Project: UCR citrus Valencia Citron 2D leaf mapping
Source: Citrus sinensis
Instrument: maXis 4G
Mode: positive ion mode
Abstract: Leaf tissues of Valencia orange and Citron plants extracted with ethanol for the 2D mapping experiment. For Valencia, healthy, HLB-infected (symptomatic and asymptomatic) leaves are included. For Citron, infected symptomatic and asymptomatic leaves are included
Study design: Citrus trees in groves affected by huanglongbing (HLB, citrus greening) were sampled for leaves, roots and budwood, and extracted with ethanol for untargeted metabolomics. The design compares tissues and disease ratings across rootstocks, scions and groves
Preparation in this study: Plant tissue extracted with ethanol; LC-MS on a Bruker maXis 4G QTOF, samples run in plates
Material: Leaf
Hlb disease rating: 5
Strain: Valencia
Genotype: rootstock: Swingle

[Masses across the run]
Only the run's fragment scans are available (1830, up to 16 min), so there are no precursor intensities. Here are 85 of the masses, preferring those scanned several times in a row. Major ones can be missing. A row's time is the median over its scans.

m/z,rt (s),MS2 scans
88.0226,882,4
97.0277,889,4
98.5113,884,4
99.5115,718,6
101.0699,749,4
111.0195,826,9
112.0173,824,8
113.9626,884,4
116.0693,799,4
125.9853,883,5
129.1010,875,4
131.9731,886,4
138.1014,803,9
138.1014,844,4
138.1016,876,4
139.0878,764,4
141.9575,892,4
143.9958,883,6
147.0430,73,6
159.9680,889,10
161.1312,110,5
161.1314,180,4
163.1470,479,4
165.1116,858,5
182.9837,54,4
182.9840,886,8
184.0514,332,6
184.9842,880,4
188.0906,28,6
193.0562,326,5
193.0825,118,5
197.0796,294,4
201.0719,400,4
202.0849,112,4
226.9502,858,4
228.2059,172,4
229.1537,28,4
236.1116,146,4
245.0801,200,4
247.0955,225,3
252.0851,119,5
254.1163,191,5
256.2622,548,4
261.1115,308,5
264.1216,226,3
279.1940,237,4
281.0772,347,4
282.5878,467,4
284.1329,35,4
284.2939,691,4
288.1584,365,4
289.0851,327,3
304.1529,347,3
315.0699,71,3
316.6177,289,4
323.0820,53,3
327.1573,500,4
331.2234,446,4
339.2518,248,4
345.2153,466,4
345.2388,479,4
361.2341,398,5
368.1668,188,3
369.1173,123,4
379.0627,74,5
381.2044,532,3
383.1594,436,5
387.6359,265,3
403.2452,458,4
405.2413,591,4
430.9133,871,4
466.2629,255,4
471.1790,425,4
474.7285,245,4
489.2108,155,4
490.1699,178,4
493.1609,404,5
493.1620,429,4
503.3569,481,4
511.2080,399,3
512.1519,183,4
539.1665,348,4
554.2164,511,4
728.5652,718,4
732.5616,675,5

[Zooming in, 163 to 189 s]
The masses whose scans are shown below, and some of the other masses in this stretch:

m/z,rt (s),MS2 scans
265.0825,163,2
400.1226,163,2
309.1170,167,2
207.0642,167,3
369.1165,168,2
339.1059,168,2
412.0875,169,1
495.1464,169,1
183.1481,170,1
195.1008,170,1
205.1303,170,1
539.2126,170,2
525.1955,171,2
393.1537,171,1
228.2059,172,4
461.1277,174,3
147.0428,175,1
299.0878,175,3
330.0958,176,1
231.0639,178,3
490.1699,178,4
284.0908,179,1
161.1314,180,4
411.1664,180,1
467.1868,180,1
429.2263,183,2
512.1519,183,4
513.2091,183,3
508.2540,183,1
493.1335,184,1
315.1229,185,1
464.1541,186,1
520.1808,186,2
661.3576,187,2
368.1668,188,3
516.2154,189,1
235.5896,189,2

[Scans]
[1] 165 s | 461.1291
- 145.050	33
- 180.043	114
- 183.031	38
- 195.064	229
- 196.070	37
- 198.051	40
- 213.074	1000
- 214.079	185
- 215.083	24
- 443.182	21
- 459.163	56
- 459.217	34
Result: Ion C19H25O13+, likely [M+H]+ of C19H24O13; structure open. Likely class: Organooxygen compounds.
Annotated peaks: 213.074: C10H13O5+; 195.064: C10H11O4+

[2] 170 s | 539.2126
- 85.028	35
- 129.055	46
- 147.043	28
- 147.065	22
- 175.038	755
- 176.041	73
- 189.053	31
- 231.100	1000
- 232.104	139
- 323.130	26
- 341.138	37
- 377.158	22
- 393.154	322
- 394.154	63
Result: Ion C26H35O12+, likely [M+H]+ of C26H34O12; structure open. Likely class: Coumarins and derivatives.
Structure candidates for C26H34O12 [M+H]+, most likely first: CC(C)=CCc1c(OC2OC(COC3OC(C)C(O)C(O)C3O)C(O)C(O)C2O)ccc2ccc(=O)oc12 (in silico) (18%); none of these (82%)
Annotated peaks: 393.154: C20H25O8+; 231.100: C14H15O3+; 175.038: C10H7O3+; 129.055: C6H9O3+

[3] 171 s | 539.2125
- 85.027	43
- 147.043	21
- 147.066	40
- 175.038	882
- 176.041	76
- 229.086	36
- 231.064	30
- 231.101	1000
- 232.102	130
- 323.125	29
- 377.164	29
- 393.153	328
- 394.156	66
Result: Ion C26H35O12+, likely [M+H]+ of C26H34O12; structure open. Likely class: Coumarins and derivatives.
Structure candidates for C26H34O12 [M+H]+, most likely first: CC(C)=CCc1c(OC2OC(COC3OC(C)C(O)C(O)C3O)C(O)C(O)C2O)ccc2ccc(=O)oc12 (in silico) (18%); none of these (82%)
Annotated peaks: 393.153: C20H25O8+; 231.101: C14H15O3+; 175.038: C10H7O3+; 85.027: C4H5O2+

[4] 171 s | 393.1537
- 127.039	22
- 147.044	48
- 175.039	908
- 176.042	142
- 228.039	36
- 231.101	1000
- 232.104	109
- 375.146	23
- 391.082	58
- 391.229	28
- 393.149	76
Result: Ion C20H25O8+, likely [M+H]+ of C20H24O8; structure open. Likely class: Coumarins and derivatives.
Structure candidates for C20H24O8 [M+H]+, most likely first: CC(C)=CCc1cc2ccc(=O)oc2cc1OC1OC(CO)C(O)C(O)C1O (14%); CC(C)=CCc1c(OC2(O)C(CO)OCC(O)C2O)ccc2ccc(=O)oc12 (7%); CC(C)=CCc1ccc2oc(=O)c(OC3OC(CO)C(O)C(O)C3O)cc2c1 (5%); CC(C)=CCc1c(OC2OC(CO)C(O)C(O)C2O)ccc2ccc(=O)oc12 (4%); none of these (70%)
Annotated peaks: 393.149: C20H25O8+ (precursor); 231.101: C14H15O3+; 175.039: C10H7O3+; 147.044: C9H7O2+

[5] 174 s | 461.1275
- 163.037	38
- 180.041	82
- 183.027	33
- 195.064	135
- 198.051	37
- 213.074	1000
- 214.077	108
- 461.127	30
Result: Ion formula C19H25O13+; adduct and structure open. Likely class: Organooxygen compounds.
Annotated peaks: 461.127: C19H25O13+ (precursor); 213.074: C10H13O5+; 195.064: C10H11O4+

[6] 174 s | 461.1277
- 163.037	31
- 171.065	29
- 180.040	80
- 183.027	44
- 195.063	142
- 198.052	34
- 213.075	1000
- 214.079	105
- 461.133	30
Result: Ion formula C19H25O13+; adduct and structure open. Likely class: Organooxygen compounds.
Annotated peaks: 213.075: C10H13O5+; 195.063: C10H11O4+; 183.027: C8H7O5+

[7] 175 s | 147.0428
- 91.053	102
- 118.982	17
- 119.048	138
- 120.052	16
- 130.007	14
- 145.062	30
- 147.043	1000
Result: Ion formula C9H7O2+; adduct and structure open.
Annotated peaks: 147.043: C9H7O2+ (precursor); 119.048: C8H7O+ (CO lost); 91.053: C7H7+ (C2O2 lost)

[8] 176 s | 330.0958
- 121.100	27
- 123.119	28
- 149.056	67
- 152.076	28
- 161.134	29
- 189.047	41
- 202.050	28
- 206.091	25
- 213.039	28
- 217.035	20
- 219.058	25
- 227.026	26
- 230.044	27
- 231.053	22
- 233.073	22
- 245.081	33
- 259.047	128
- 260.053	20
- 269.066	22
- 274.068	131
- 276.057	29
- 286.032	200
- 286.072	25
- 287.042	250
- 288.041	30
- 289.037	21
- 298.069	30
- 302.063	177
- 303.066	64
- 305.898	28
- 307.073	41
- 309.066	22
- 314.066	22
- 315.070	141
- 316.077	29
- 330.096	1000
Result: Ion C17H16NO6+, likely [M+H]+ of C17H15NO6; structure open.
Annotated peaks: 330.096: C17H16NO6+ (precursor); 316.077: C16H14NO6+ (CH2 lost); 314.066: C16H12NO6+ (CH4 lost); 302.063: C15H12NO6+ (C2H4 lost); 298.069: C16H12NO5+ (CH4O lost); 286.032: C14H8NO6+ (C3H8 lost); 274.068: C14H12NO5+ (C3H4O lost); 230.044: C12H8NO4+; 213.039: C9H9O6+

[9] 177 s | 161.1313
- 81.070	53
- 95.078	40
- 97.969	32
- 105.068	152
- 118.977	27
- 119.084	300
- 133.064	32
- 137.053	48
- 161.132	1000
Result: Ion formula C12H17+; adduct and structure open.
Annotated peaks: 161.132: C12H17+ (precursor); 119.084: C9H11+ (C3H6 lost); 105.068: C8H9+ (C4H8 lost); 81.070: C6H9+ (C6H8 lost)

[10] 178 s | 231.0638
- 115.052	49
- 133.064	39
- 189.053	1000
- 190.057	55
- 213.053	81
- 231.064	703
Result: Ion C13H11O4+, likely [M+H]+ of C13H10O4; structure open.
Structure candidates for C13H10O4 [M+H]+, most likely first: 7-hydroxy-6-(3-oxobut-1-en-1-yl)-2H-chromen-2-one, CC(=O)C=Cc1cc2ccc(=O)oc2cc1O (30%); 7-hydroxy-3-[(E)-3-oxobut-1-enyl]chromen-2-one, CC(=O)C=Cc1cc2ccc(O)cc2oc1=O (5%); none of these (65%)
Annotated peaks: 231.064: C13H11O4+ (precursor); 213.053: C13H9O3+ (H2O lost); 189.053: C11H9O3+ (C2H2O lost); 115.052: C9H7+

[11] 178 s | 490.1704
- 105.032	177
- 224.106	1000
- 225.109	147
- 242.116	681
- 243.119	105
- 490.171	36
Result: Tentative composition C24H28NO10+.
Annotated peaks: 490.171: C24H28NO10+ (precursor); 242.116: C15H16NO2+; 224.106: C15H14NO+; 105.032: C7H5O+

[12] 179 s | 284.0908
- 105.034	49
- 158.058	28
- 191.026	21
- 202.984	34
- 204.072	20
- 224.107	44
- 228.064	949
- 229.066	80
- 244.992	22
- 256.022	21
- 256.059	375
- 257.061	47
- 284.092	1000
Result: Ion formula C16H14NO4+; adduct and structure open.
Annotated peaks: 284.092: C16H14NO4+ (precursor); 256.059: C14H10NO4+ (C2H4 lost); 228.064: C13H10NO3+ (C3H4O lost); 105.034: C7H5O+

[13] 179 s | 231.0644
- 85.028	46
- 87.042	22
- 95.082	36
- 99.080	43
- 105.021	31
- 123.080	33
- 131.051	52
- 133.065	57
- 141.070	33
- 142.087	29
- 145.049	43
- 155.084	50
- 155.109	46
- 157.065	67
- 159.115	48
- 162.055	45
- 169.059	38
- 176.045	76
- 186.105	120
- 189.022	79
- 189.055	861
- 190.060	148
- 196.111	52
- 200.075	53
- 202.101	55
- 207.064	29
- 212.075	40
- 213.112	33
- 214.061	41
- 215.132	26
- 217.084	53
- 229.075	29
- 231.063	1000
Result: Tentative composition C13H11O4+.
Annotated peaks: 231.063: C13H11O4+ (precursor); 189.055: C11H9O3+ (C2H2O lost); 133.065: C9H9O+ (C4H2O3 lost); 85.028: C4H5O2+

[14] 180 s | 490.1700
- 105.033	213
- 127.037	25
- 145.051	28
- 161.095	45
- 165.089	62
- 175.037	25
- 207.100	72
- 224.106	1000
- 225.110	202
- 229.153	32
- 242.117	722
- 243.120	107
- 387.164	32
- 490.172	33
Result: Ion C24H28NO10+, likely [M+H]+ of C24H27NO10; structure open.
Structure candidates for C24H27NO10 [M+H]+, most likely first: O=C(O)CC(=O)OCC1OC(OC(CNC(=O)c2ccccc2)c2ccccc2)C(O)C(O)C1O (in silico) (19%); none of these (81%)
Annotated peaks: 490.172: C24H28NO10+ (precursor); 242.117: C15H16NO2+; 224.106: C15H14NO+; 207.100: C12H15O3+; 165.089: C10H13O2+; 161.095: C11H13O+; 105.033: C7H5O+

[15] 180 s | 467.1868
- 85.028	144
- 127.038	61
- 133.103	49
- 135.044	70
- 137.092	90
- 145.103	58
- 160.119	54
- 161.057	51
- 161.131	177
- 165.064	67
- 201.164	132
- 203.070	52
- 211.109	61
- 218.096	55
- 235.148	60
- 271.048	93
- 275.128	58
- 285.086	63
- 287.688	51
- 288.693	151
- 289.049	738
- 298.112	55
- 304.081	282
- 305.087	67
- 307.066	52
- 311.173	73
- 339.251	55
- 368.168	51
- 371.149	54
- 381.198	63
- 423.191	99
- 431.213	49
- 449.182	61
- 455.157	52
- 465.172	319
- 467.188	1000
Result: Low-mass fragments fit 161.131 C12H17+, 85.028 C4H5O2+.

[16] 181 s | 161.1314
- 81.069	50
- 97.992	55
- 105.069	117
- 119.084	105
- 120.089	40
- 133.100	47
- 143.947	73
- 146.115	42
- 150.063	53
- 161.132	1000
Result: Ion formula C12H17+; adduct and structure open.
Annotated peaks: 161.132: C12H17+ (precursor); 133.100: C10H13+ (C2H4 lost); 119.084: C9H11+ (C3H6 lost); 105.069: C8H9+ (C4H8 lost); 81.069: C6H9+ (C6H8 lost)

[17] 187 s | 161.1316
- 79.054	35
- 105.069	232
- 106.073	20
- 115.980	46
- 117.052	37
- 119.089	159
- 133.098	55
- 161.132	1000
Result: Ion formula C12H17+; adduct and structure open. A better scan would help confirm this.

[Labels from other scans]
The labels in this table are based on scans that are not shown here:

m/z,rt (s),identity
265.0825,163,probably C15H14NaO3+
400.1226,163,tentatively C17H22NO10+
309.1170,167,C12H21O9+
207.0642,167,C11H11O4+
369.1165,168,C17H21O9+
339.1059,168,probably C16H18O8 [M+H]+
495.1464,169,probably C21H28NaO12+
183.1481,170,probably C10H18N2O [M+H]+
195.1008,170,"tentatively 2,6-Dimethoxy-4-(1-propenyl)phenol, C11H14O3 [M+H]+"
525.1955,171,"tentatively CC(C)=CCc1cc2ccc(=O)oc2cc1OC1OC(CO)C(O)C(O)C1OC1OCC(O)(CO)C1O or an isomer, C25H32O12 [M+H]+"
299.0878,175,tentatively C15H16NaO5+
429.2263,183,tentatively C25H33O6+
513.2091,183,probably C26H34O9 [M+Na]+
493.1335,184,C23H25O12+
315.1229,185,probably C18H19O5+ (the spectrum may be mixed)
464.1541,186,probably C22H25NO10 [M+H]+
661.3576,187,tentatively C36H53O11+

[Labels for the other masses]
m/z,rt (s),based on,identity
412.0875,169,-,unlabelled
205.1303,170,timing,probably [M+Na]+ of the molecule that gives 183.1481 (C10H18N2O)
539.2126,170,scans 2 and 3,probably C26H34O12 [M+H]+
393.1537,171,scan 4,probably C20H24O8 [M+H]+
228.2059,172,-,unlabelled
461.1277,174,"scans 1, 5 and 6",probably C19H24O13 [M+H]+
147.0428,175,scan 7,C9H7O2+
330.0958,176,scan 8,probably C17H15NO6 [M+H]+
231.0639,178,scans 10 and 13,probably C13H10O4 [M+H]+
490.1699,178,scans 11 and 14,probably C24H27NO10 [M+H]+
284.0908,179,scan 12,C16H14NO4+
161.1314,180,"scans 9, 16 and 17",C12H17+
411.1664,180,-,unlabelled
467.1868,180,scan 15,unlabelled
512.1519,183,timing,probably [M+Na]+ of the molecule that gives 490.1699 (C24H27NO10)
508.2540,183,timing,probably [M+NH4]+ of the molecule that gives 513.2091 (C26H34O9)
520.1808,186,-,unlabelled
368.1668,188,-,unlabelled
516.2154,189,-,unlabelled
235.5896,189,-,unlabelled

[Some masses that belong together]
- At 170 s, 2 masses probably come from one molecule, C10H18N2O: 183.1481 [M+H]+ and 205.1303 [M+Na]+.
- At 178 s, 2 masses probably come from one molecule, C24H27NO10: 490.1699 [M+H]+ and 512.1519 [M+Na]+.
- At 183 s, 2 masses probably come from one molecule, C26H34O9: 513.2091 [M+Na]+ and 508.2540 [M+NH4]+.